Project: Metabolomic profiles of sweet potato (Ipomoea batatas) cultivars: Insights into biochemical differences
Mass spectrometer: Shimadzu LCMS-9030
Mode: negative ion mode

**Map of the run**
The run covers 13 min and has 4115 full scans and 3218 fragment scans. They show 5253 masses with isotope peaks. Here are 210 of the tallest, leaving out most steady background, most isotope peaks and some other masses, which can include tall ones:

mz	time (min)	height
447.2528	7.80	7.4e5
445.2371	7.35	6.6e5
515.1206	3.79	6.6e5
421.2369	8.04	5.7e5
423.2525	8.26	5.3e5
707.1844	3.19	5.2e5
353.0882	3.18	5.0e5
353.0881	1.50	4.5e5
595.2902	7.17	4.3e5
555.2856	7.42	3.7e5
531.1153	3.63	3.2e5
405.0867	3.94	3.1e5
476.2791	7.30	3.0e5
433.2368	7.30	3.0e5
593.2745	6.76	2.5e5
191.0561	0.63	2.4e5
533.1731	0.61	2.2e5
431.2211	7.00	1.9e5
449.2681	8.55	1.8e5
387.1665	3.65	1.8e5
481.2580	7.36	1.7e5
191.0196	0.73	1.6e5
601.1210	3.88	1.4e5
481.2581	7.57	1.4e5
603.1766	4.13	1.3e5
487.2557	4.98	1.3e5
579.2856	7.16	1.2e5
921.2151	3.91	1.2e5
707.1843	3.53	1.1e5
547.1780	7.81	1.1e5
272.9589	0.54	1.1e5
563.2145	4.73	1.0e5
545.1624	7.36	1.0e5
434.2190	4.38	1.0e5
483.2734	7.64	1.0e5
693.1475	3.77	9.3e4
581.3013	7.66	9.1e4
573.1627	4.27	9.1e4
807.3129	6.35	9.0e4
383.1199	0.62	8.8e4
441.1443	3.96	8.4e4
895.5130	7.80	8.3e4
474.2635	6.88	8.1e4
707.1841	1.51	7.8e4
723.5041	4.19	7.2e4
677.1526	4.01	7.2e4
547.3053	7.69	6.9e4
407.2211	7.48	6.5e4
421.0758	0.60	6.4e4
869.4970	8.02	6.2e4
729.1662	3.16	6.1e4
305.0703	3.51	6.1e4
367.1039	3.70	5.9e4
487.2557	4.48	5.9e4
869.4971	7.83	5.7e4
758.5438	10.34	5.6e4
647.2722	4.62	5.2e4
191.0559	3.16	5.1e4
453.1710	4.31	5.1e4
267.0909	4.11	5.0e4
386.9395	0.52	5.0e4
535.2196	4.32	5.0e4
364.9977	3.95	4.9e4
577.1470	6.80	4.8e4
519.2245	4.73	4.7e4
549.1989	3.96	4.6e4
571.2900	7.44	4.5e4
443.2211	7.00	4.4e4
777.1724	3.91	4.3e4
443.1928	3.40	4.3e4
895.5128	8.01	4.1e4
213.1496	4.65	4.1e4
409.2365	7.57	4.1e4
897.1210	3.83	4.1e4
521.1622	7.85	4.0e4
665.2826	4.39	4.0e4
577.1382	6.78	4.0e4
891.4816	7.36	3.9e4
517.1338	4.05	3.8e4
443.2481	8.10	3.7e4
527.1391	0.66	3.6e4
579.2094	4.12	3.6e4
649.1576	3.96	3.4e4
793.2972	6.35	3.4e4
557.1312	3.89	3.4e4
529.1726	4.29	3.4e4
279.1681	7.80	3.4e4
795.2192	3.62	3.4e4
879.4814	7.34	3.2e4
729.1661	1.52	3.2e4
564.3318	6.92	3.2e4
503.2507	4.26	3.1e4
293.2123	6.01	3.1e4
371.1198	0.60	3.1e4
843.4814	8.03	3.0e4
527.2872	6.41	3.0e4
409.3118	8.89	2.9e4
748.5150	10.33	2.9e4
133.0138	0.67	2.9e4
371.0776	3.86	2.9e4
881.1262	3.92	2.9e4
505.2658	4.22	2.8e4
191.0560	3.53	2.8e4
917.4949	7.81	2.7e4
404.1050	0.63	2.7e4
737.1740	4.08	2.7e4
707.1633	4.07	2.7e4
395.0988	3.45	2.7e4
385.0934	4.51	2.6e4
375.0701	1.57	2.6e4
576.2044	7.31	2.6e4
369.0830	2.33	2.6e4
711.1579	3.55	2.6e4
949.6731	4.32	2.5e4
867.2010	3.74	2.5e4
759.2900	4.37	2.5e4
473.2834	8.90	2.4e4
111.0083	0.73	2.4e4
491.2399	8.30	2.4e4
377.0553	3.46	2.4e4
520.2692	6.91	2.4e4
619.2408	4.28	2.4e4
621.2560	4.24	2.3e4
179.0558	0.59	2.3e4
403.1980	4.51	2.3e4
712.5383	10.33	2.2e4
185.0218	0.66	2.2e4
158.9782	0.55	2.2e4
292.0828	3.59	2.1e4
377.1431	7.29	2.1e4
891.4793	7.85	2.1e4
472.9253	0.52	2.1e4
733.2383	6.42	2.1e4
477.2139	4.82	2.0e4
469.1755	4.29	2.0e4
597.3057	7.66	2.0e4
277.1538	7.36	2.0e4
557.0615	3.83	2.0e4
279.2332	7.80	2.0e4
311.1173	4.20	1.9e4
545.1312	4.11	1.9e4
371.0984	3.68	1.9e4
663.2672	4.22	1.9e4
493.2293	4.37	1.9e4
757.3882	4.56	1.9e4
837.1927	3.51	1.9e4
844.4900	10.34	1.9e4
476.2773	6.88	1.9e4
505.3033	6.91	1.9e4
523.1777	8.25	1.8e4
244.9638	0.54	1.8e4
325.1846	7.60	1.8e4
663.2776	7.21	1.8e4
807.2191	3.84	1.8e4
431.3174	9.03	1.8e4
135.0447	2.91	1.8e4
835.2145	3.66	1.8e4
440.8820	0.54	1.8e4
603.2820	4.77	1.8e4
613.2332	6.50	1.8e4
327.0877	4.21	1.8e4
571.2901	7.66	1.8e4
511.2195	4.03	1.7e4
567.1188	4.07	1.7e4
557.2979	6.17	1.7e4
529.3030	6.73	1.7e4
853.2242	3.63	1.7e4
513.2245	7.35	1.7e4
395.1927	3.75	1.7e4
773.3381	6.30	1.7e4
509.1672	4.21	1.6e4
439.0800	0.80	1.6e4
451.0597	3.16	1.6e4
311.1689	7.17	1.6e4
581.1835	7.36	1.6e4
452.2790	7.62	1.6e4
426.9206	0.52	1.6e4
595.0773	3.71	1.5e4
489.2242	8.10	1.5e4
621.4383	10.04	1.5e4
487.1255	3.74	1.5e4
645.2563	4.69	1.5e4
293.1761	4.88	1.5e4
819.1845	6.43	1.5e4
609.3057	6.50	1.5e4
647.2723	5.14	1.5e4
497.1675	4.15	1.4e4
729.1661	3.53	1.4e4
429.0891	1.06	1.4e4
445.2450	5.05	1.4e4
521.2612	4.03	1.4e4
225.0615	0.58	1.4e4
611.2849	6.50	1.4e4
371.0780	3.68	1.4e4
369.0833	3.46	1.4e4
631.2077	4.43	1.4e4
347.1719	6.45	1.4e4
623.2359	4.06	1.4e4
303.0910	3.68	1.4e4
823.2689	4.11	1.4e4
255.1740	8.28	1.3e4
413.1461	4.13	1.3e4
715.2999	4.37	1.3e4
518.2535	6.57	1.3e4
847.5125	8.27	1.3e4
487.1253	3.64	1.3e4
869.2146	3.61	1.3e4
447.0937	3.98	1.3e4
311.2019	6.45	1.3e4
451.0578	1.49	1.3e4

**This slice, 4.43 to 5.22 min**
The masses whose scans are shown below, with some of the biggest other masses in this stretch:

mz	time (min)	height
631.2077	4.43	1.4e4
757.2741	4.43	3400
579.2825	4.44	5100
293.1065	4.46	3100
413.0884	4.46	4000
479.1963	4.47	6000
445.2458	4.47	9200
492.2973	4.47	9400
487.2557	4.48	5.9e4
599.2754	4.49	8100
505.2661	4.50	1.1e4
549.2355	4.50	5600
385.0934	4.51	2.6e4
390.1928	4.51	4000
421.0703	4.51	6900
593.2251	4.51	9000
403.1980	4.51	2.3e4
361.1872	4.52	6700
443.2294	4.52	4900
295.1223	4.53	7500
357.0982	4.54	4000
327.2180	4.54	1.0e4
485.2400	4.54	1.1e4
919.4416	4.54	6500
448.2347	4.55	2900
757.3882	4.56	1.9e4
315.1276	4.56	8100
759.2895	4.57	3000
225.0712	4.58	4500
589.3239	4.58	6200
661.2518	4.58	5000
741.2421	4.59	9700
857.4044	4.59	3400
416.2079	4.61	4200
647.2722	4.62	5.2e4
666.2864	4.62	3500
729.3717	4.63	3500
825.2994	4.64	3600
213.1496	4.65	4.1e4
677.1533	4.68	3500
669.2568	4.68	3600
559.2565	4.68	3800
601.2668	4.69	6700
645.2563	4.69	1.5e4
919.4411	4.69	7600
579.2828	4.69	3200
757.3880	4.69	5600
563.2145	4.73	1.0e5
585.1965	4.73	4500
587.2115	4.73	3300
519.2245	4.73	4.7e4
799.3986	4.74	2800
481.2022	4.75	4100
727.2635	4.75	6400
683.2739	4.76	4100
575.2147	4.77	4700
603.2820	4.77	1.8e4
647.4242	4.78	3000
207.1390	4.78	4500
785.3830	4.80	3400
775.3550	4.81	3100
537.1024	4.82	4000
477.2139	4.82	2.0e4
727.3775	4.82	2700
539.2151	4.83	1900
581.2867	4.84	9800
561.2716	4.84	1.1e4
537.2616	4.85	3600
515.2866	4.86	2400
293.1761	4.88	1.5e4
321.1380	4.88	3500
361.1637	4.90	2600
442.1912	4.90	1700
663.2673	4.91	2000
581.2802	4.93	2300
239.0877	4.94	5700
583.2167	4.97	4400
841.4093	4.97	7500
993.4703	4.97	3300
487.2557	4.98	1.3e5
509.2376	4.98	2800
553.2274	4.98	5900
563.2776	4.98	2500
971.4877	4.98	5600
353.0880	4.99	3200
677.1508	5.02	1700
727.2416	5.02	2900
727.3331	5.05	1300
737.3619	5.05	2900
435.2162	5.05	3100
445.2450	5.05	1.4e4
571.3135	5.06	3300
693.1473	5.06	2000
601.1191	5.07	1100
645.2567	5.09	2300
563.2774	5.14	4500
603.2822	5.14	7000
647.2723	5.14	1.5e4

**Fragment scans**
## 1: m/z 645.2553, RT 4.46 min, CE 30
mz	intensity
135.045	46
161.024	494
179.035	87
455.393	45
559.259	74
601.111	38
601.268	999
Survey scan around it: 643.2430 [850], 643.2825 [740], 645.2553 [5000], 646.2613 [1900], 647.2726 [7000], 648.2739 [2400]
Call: Candidate ion formulas, none certain: C26H46O16P-, score 0.49.

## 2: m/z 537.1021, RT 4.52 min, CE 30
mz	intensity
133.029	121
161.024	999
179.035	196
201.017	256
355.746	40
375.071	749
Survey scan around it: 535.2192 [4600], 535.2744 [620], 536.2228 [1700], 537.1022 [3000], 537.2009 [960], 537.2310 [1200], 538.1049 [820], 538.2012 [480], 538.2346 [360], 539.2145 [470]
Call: Composition C25H22NaO12-; not identified further. Likely class: Organooxygen compounds. Another ion of the same compound would help confirm this.
Peaks: 133.029 C8H5O2- | 161.024 C9H5O3- | 179.035 C9H7O4- | 201.017 C9H6NaO4-

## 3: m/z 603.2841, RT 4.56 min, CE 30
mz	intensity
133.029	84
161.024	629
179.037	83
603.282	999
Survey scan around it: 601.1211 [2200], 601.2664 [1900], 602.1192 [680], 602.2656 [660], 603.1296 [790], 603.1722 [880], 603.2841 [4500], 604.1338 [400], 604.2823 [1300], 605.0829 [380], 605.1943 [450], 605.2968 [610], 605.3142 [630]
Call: Tentative composition C32H43O11-.
Peaks: 133.029 C8H5O2- | 161.024 C9H5O3- | 603.282 C32H43O11- precursor

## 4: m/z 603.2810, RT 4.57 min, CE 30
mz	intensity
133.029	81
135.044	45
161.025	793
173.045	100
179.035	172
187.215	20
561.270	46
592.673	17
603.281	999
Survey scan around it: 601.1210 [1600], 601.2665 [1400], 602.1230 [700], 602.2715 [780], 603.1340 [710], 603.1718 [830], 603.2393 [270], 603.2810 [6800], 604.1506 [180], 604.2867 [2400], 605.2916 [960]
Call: Tentative composition C32H43O11-.
Peaks: 133.029 C8H5O2- | 161.025 C9H5O3- | 173.045 C7H9O5- | 179.035 C9H7O4- | 561.270 C30H41O10- loss of C2H2O | 603.281 C32H43O11- precursor

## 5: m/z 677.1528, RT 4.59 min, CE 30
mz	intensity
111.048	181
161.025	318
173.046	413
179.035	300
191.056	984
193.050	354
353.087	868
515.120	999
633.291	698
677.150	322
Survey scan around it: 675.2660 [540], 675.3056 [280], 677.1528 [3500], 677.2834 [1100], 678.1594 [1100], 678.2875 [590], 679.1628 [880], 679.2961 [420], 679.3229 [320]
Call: Level 3: C34H30O15 | [M-H]- | 3,4,5-tricaffeoylquinic acid or isomer | O=C(C=Cc1ccc(O)c(O)c1)OC1CC(O)(C(=O)O)CC(OC(=O)C=Cc2ccc(O)c(O)c2)C1OC(=O)C=Cc1ccc(O)c(O)c1. Class: Organic oxygen compounds > Organooxygen compounds.
Peaks: 161.025 C9H5O3- | 173.046 C7H9O5- | 179.035 C9H7O4- | 191.056 C7H11O6- | 353.087 C16H17O9- | 515.120 C25H23O12- | 677.150 C34H29O15- precursor

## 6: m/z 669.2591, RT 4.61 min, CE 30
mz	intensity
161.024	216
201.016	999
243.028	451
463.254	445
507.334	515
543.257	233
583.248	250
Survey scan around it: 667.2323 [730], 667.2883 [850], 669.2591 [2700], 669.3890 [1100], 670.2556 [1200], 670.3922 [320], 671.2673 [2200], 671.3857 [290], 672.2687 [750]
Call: Candidate ion formulas, none certain: C32H47O11P2-, score 0.18.

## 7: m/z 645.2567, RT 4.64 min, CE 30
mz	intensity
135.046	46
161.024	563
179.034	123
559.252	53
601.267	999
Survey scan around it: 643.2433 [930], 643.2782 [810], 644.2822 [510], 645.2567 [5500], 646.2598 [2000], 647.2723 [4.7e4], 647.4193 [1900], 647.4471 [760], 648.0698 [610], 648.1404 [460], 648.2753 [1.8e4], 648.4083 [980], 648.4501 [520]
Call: Tentative composition C33H41O13-.
Peaks: 161.024 C9H5O3- | 179.034 C9H7O4- | 559.252 C30H39O10- loss of C3H2O3 | 601.267 C32H41O11- loss of CO2

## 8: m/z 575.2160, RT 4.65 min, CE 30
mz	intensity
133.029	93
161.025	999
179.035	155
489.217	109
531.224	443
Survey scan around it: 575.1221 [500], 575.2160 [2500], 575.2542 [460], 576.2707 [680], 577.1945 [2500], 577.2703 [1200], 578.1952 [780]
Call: Mass differences fit CO2 to 531.224. Candidate ion formulas, none certain: C26H39O12S-, score 0.09.

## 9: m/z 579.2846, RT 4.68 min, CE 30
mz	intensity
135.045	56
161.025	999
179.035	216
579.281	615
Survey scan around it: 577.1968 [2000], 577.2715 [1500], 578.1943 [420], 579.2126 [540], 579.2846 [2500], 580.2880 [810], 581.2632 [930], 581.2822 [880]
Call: [M-H]- of C30H44O11; a weak lead is CC(C)C1(O)CCC2(C)C(OC3OC(COC(=O)C=Cc4ccc(O)c(O)c4)C(O)C(O)C3O)CCC(C)(O)C2C1 or something close to it. Likely class: Prenol lipids.
Possible structures for C30H44O11 [M-H]- (probability): CC(C)C1(O)CCC2(C)C(OC3OC(COC(=O)C=Cc4ccc(O)c(O)c4)C(O)C(O)C3O)CCC(C)(O)C2C1, p=0.32 | CC(C)C1CCC2(C)C(O)CCC(C)(O)C2C1OC1OC(COC(=O)C=Cc2ccc(O)c(O)c2)C(O)C(O)C1O (in silico), p=0.04 | other, p=0.64
Peaks: 135.045 C8H7O2- | 161.025 C9H5O3- | 179.035 C9H7O4- | 579.281 C30H43O11- precursor

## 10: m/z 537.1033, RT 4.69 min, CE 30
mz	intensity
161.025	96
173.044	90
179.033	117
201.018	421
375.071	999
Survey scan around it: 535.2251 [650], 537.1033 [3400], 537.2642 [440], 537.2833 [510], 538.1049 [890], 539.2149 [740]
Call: Likely 3,4-di-O-caffeoylquinic acid, O=C(C=Cc1ccc(O)c(O)c1)OC1CC(O)(C(=O)O)CC(O)C1OC(=O)C=Cc1ccc(O)c(O)c1 (C25H24O12, [M+Na-2H]-). Likely class: Organooxygen compounds. Another ion of the same compound would help confirm this.
Peaks: 161.025 C9H5O3- from *C(=O)C=Cc1ccc(O)c(O)c1 | 201.018 C9H6NaO4-

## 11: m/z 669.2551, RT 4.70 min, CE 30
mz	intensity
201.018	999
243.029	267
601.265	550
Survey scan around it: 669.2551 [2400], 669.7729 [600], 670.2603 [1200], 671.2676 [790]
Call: Tentative composition C33H42NaO13-. Another ion of the same compound would help confirm this.

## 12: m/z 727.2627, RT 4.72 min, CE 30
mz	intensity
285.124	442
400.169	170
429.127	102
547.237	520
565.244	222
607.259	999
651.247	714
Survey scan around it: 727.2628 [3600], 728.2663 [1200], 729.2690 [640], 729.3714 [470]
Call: Candidate ion formulas, none certain: C38H39N4O11-, score 0.10.

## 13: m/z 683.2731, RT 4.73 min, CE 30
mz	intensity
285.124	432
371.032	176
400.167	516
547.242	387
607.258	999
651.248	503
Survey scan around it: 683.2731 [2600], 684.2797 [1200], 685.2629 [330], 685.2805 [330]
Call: Candidate ion formulas, none certain: C37H39N4O9-, score 0.10.

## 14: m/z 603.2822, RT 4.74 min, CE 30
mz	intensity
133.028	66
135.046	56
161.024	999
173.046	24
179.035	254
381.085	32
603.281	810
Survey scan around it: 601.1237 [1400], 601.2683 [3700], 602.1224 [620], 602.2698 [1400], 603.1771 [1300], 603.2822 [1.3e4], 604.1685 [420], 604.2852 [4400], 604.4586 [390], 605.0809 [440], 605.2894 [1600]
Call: Tentative composition C32H43O11-.
Peaks: 161.024 C9H5O3- | 179.035 C9H7O4- | 603.281 C32H43O11- precursor

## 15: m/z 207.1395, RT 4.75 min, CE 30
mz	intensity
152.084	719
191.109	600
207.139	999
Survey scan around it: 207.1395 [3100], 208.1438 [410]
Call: Tentative composition C13H19O2-.
Possible structures for C13H20O2 [M-H]- (probability): CC(C)=CCC1=C(O)CC(C)(C)CC1=O (in silico), p=0.04 | 2,2,7,7-tetramethyl-3,4,6,8-tetrahydrochromen-5-one, CC1(C)CC(=O)C2=C(C1)OC(C)(C)CC2, p=0.03 | 5,5-dimethyl-4-(3-methylbut-2-enyl)cyclohexane-1,3-dione, CC(C)=CCC1C(=O)CC(=O)CC1(C)C, p=0.03 | other, p=0.90
Peaks: 152.084 C9H12O2-• | 207.139 C13H19O2- precursor

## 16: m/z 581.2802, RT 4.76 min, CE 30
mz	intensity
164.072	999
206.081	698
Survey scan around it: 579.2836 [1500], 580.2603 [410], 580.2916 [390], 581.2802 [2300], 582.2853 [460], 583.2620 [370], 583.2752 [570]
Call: Tentative composition C30H43O11-. The selected precursor is its M+2 isotope peak.

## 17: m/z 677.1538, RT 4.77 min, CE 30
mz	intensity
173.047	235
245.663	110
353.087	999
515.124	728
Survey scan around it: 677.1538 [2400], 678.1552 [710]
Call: Composition C34H29O15-; not identified further. A better scan would help confirm this.

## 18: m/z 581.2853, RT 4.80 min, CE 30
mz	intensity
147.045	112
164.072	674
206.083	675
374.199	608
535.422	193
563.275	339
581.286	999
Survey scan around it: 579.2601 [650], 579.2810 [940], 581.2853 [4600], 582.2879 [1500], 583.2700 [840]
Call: Candidate ion formulas, none certain: C32H41N2O8-, score 0.15.

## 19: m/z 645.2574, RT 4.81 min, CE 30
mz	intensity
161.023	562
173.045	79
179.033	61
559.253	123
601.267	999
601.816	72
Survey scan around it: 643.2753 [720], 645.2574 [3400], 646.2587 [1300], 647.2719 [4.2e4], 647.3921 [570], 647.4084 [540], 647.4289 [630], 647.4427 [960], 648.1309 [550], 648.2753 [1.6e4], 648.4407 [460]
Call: Tentative composition C33H41O13-.
Peaks: 161.023 C9H5O3- | 173.045 C7H9O5- | 559.253 C30H39O10- loss of C3H2O3 | 601.267 C32H41O11- loss of CO2

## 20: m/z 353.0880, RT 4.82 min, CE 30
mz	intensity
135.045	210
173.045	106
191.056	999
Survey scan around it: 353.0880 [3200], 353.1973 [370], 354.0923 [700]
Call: Composition C16H17O9-; not identified further. Likely class: Organooxygen compounds. May be an in-source fragment.
Peaks: 135.045 C8H7O2- | 173.045 C7H9O5- | 191.056 C7H11O6-

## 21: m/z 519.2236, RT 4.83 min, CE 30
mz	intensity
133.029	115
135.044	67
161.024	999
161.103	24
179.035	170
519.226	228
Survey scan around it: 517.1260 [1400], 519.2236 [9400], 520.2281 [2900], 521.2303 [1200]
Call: Tentative composition C27H35O10-.
Peaks: 133.029 C8H5O2- | 135.044 C8H7O2- | 161.024 C9H5O3- | 179.035 C9H7O4- | 519.226 C27H35O10- precursor

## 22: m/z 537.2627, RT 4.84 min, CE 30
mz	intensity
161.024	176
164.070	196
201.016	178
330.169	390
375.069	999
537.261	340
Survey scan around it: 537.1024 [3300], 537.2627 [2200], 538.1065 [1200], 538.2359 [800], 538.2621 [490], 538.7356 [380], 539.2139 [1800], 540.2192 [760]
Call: Tentative composition C30H37N2O7-. A better scan would help confirm this. The spectrum may be mixed.

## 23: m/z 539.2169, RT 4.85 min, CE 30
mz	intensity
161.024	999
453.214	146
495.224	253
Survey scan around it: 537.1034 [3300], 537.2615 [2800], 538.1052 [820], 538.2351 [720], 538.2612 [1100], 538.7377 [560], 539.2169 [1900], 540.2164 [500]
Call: C26H35O12-; most likely C26H36O12 as [M-H]-. No structure assigned. A better scan would help confirm this.
Peaks: 161.024 C9H5O3- | 453.214 C23H33O9- loss of C3H2O3 | 495.224 C25H35O10- loss of CO2

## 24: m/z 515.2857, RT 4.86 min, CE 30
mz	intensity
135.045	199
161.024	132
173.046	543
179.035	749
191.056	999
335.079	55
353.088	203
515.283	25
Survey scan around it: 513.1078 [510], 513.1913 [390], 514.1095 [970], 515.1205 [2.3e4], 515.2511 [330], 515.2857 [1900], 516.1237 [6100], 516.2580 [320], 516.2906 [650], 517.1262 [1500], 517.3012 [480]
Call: Candidate ion formulas, none certain: C26H43O10-, score 0.83. The first would be C26H44O10 as [M-H]-. If C26H43O10-: fragment formulas: 191.056 C7H11O6-, 179.035 C9H7O4-, 173.046 C7H9O5-, 161.024 C9H5O3-, 135.045 C8H7O2-. The spectrum may be mixed.

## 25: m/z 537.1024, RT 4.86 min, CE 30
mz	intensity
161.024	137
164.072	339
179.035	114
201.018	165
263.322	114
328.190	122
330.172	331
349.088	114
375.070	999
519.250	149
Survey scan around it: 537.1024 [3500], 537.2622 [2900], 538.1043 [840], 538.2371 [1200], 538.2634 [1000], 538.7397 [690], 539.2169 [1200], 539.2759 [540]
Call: Likely 3,4-di-O-caffeoylquinic acid, O=C(C=Cc1ccc(O)c(O)c1)OC1CC(O)(C(=O)O)CC(O)C1OC(=O)C=Cc1ccc(O)c(O)c1 (C25H24O12, [M+Na-2H]-). Likely class: Organooxygen compounds. Another ion of the same compound would help confirm this.
Peaks: 161.024 C9H5O3- from *C(=O)C=Cc1ccc(O)c(O)c1 | 179.035 C9H7O4- caffeate | 201.018 C9H6NaO4-

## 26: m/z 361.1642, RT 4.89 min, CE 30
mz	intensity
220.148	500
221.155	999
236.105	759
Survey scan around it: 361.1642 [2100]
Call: Tentatively CC(C)(C)C1=CC(O)(CCC(=O)O)C=C(C(C)(C)C)C1=O (C17H26O4, [M-H+HCOONa]-). Another ion of the same compound would help confirm this.
Peaks: 220.148 C14H20O2-• | 221.155 C14H21O2- | 236.105 C13H16O4-•

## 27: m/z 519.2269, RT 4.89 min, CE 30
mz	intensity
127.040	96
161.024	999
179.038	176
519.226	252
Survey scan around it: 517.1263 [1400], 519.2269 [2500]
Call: Tentative composition C27H35O10-. A better scan would help confirm this.
Peaks: 127.040 C6H7O3- | 161.024 C9H5O3- | 519.226 C27H35O10- precursor

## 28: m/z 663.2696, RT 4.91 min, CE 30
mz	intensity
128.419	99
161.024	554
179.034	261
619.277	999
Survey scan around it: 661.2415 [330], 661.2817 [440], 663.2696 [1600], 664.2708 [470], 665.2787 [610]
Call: C33H43O14-; most likely C33H44O14 as [M-H]-. No structure assigned.
Peaks: 161.024 C9H5O3- | 179.034 C9H7O4- | 619.277 C32H43O12- loss of CO2

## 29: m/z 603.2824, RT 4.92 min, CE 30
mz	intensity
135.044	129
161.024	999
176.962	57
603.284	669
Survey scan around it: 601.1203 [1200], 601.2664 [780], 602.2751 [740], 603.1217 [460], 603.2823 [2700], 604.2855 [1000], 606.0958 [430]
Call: Tentative composition C32H43O11-. Another ion of the same compound would help confirm this.
Peaks: 161.024 C9H5O3- | 603.284 C32H43O11- precursor

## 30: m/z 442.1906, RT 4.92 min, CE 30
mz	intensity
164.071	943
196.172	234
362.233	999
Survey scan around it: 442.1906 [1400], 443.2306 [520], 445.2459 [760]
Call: C21H32NO7S-; most likely C21H33NO7S as [M-H]-. No structure assigned. Likely class: Carboxylic acids and derivatives.
Possible structures for C21H33NO7S [M-H]- (probability): O=C(CCCCCCCCCCCOS(=O)(=O)O)NC(Cc1ccccc1)C(=O)O (in silico), p=0.21 | other, p=0.79
Peaks: 164.071 C9H10NO2- | 362.233 C21H32NO4- loss of SO3

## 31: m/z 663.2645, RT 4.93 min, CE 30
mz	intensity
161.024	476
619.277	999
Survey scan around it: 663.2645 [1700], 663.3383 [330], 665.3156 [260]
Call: C33H43O14-; most likely C33H44O14 as [M-H]-. No structure assigned.
Peaks: 161.024 C9H5O3- | 619.277 C32H43O12- loss of CO2

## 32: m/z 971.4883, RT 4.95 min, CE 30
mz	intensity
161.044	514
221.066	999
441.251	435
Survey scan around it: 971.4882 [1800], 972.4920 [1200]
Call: Tentative composition C48H75O20-. A better scan would help confirm this.
Possible structures for C47H74O18 [M+HCOO]- (probability): Purpurea glycoside A, CC1OC(OC2C(C)OC(OC3CCC4(C)C(CCC5C4CCC4(C)C(C6=CC(=O)OC6)CCC54O)C3)CC2OC2CC(OC3OC(CO)C(O)C(O)C3O)C(O)C(C)O2)CC(O)C1O, p=0.26 | other, p=0.74
Peaks: 161.044 C6H9O5- | 221.066 C8H13O7-

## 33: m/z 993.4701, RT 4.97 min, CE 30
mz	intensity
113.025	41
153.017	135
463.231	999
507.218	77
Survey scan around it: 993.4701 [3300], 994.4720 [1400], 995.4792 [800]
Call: Tentative composition C48H74NaO20-. Another ion of the same compound would help confirm this.
Peaks: 113.025 C5H5O3- | 153.017 C5H6NaO4-

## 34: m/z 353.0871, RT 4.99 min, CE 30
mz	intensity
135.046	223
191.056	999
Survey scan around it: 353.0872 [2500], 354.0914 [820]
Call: Composition C16H17O9-; not identified further. Likely class: Organooxygen compounds.
Peaks: 191.056 C7H11O6-

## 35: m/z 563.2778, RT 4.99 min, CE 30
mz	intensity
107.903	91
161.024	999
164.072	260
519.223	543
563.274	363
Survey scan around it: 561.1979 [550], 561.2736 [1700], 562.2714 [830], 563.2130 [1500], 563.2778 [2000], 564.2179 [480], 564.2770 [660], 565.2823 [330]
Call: C30H41O10-; most likely C30H42O10 as [M-H]-. No structure assigned. The selected precursor is its M+2 isotope peak.

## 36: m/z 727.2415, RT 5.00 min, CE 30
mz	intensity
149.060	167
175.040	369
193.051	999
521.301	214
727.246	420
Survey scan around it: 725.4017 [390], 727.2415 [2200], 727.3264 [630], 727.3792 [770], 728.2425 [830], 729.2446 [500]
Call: C40H39O13-; most likely C40H40O13 as [M-H]-. No structure assigned.
Peaks: 149.060 C9H9O2- | 175.040 C10H7O3- | 193.051 C10H9O4- | 727.246 C40H39O13- precursor

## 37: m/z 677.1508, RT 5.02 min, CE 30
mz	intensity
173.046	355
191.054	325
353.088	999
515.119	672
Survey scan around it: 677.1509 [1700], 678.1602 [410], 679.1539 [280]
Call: Tentative composition C34H29O15-.
Possible structures for C34H30O15 [M-H]- (probability): 3,4,5-tricaffeoylquinic acid, O=C(C=Cc1ccc(O)c(O)c1)OC1CC(O)(C(=O)O)CC(OC(=O)C=Cc2ccc(O)c(O)c2)C1OC(=O)C=Cc1ccc(O)c(O)c1, p=0.48 | 1,3,5-Tricaffeoylquinic acid, O=C(C=Cc1ccc(O)c(O)c1)OC1CC(OC(=O)C=Cc2ccc(O)c(O)c2)(C(=O)O)CC(OC(=O)C=Cc2ccc(O)c(O)c2)C1O, p=0.14 | other, p=0.38
Peaks: 353.088 C16H17O9- | 515.119 C25H23O12-

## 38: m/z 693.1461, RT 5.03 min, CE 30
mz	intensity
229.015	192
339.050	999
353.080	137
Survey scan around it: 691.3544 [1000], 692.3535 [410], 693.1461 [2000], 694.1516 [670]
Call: C34H29O16-; most likely C34H30O16 as [M-H]-. No structure assigned. A better scan would help confirm this.
Peaks: 339.050 C18H11O7- | 353.080 C23H13O4-

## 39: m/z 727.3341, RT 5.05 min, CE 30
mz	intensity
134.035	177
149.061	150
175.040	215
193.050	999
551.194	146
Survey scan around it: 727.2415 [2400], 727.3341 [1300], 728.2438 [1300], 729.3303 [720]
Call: Tentative composition C39H51O13-. Likely class: Steroids and steroid derivatives. The spectrum may be mixed.
Peaks: 149.061 C9H9O2- | 175.040 C10H7O3- | 193.050 C10H9O4-

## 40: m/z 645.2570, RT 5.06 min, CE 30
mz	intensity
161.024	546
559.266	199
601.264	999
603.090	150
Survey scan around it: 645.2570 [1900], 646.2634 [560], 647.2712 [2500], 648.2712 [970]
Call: Tentative composition C33H41O13-.
Peaks: 161.024 C9H5O3- | 601.264 C32H41O11- loss of CO2

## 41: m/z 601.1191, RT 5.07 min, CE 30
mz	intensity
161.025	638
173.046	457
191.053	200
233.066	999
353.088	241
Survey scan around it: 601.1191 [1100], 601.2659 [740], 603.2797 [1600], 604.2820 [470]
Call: C28H25O15-; most likely C28H26O15 as [M-H]-. No structure assigned. Likely class: Carboxylic acids and derivatives.
Possible structures for C28H26O15 [M-H]- (probability): O=C(O)CC(=O)OC1C(OC(=O)C=Cc2ccc(O)c(O)c2)CC(O)(C(=O)O)CC1OC(=O)C=Cc1ccc(O)c(O)c1, p=0.12 | O=C(O)CC(=O)OC1CC(O)(C(=O)O)CC(OC(=O)C=Cc2ccc(O)c(O)c2)C1OC(=O)C=Cc1ccc(O)c(O)c1, p=0.09 | COC(=O)C(=O)OC1(C(=O)O)CC(OC(=O)C=Cc2ccc(O)c(O)c2)C(O)C(OC(=O)C=Cc2ccc(O)c(O)c2)C1, p=0.09 | O=C(O)CC(=O)OC1C(O)CC(OC(=O)C=Cc2ccc(O)c(O)c2)(C(=O)O)CC1OC(=O)C=Cc1ccc(O)c(O)c1, p=0.07 | other, p=0.63
Peaks: 161.025 C9H5O3- | 173.046 C7H9O5- | 233.066 C9H13O7- | 353.088 C16H17O9-

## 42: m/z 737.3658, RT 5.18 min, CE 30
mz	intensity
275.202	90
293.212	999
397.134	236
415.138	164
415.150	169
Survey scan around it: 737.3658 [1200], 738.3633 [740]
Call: Candidate ion formulas, none certain: C40H53N2O11-, score 0.23.

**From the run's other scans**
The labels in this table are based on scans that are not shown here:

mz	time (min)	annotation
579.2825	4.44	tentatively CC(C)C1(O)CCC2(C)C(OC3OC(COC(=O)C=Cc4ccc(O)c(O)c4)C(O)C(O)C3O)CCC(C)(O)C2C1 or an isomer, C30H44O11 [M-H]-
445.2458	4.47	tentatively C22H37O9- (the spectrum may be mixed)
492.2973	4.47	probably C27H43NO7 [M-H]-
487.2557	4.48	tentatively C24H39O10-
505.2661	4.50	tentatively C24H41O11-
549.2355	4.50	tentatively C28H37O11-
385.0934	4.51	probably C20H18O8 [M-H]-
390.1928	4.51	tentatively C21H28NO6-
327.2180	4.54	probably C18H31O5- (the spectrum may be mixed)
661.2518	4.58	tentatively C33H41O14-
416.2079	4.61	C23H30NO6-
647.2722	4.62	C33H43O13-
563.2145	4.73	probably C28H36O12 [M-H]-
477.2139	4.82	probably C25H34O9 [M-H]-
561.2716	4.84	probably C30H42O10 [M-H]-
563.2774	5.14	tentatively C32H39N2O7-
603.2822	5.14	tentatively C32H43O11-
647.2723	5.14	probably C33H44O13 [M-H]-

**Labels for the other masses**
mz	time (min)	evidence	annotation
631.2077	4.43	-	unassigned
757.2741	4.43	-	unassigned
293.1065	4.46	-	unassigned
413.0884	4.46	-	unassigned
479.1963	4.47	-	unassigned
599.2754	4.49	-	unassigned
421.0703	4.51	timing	probably [M+Cl]- of the molecule that gives 385.0934 (C20H18O8)
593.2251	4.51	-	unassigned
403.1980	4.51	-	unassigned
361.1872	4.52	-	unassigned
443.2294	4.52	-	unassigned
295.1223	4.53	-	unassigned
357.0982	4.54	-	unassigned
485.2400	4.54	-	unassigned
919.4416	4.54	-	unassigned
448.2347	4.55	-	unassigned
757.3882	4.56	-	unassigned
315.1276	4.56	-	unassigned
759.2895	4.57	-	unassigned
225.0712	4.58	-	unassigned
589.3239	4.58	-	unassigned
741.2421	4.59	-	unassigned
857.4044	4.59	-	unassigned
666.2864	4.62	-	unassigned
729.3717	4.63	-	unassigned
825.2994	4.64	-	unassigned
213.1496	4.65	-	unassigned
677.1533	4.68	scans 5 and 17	tentatively 3,4,5-tricaffeoylquinic acid or an isomer, C34H30O15 [M-H]-
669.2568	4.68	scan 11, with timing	probably [M-H+HCOONa]- of the molecule that gives 647.2722 (C32H42O11)
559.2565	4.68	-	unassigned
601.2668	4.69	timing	probably [M+Na-2H]- of the molecule that gives 579.2828 (C30H44O11)
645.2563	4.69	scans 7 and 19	tentatively C33H41O13-
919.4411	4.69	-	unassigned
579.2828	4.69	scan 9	tentatively CC(C)C1(O)CCC2(C)C(OC3OC(COC(=O)C=Cc4ccc(O)c(O)c4)C(O)C(O)C3O)CCC(C)(O)C2C1 or an isomer, C30H44O11 [M-H]-
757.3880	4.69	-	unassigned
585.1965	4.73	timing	probably [M+Na-2H]- of the molecule that gives 563.2145 (C28H36O12)
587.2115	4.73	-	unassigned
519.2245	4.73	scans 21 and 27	tentatively C27H35O10-
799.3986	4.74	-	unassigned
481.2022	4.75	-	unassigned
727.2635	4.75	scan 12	unassigned
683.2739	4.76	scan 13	unassigned
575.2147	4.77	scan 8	unassigned
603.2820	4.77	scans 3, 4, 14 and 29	tentatively C32H43O11-
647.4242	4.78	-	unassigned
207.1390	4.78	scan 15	tentatively C13H19O2-
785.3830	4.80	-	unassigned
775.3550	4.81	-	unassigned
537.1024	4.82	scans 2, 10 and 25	likely 3,4-di-O-caffeoylquinic acid, C25H24O12 [M+Na-2H]-
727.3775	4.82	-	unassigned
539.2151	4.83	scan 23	probably C26H36O12 [M-H]-
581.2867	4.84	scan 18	unassigned
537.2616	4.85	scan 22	tentatively C30H37N2O7- (the spectrum may be mixed)
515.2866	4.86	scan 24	unassigned
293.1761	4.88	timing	probably [M-H]- of the molecule that gives 361.1637 (tentatively CC(C)(C)C1=CC(O)(CCC(=O)O)C=C(C(C)(C)C)C1=O), usually a lab contaminant
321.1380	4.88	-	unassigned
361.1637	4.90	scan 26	tentatively CC(C)(C)C1=CC(O)(CCC(=O)O)C=C(C(C)(C)C)C1=O, C17H26O4 [M-H+HCOONa]-, usually a lab contaminant
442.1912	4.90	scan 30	probably C21H33NO7S [M-H]-
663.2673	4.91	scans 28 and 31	probably C33H44O14 [M-H]-
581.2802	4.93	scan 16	perhaps an isotope peak of C30H43O11-
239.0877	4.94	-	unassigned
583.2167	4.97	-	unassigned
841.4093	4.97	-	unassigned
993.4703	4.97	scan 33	tentatively C48H74NaO20-
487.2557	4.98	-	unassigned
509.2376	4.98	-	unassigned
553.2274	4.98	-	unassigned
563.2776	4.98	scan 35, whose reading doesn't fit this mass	unassigned
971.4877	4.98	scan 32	tentatively C48H75O20-
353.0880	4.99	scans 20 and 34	C16H17O9-
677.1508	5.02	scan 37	tentatively C34H29O15-
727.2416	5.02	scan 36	probably C40H40O13 [M-H]-
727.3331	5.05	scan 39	tentatively C39H51O13- (the spectrum may be mixed)
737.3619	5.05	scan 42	unassigned
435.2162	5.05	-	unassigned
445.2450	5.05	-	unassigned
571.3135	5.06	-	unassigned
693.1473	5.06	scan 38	probably C34H30O16 [M-H]-
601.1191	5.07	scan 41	probably C28H26O15 [M-H]-
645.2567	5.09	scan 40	tentatively C33H41O13-

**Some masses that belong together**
- At 4.51 min, 2 masses probably come from one molecule, C20H18O8: 385.0934 [M-H]- and 421.0703 [M+Cl]-.
- At 4.62 min, 2 masses probably come from one molecule, C32H42O11: 647.2722 [M+HCOO]- and 669.2568 [M-H+HCOONa]-.
- At 4.69 min, 2 masses probably come from one molecule, tentatively CC(C)C1(O)CCC2(C)C(OC3OC(COC(=O)C=Cc4ccc(O)c(O)c4)C(O)C(O)C3O)CCC(C)(O)C2C1 or an isomer (C30H44O11): 579.2828 [M-H]- and 601.2668 [M+Na-2H]-.
- At 4.73 min, 2 masses probably come from one molecule, C28H36O12: 563.2145 [M-H]- and 585.1965 [M+Na-2H]-.
- At 4.90 min, 2 masses probably come from one molecule, tentatively CC(C)(C)C1=CC(O)(CCC(=O)O)C=C(C(C)(C)C)C1=O (C17H26O4), usually a lab contaminant: 361.1637 [M-H+HCOONa]- and 293.1761 [M-H]-.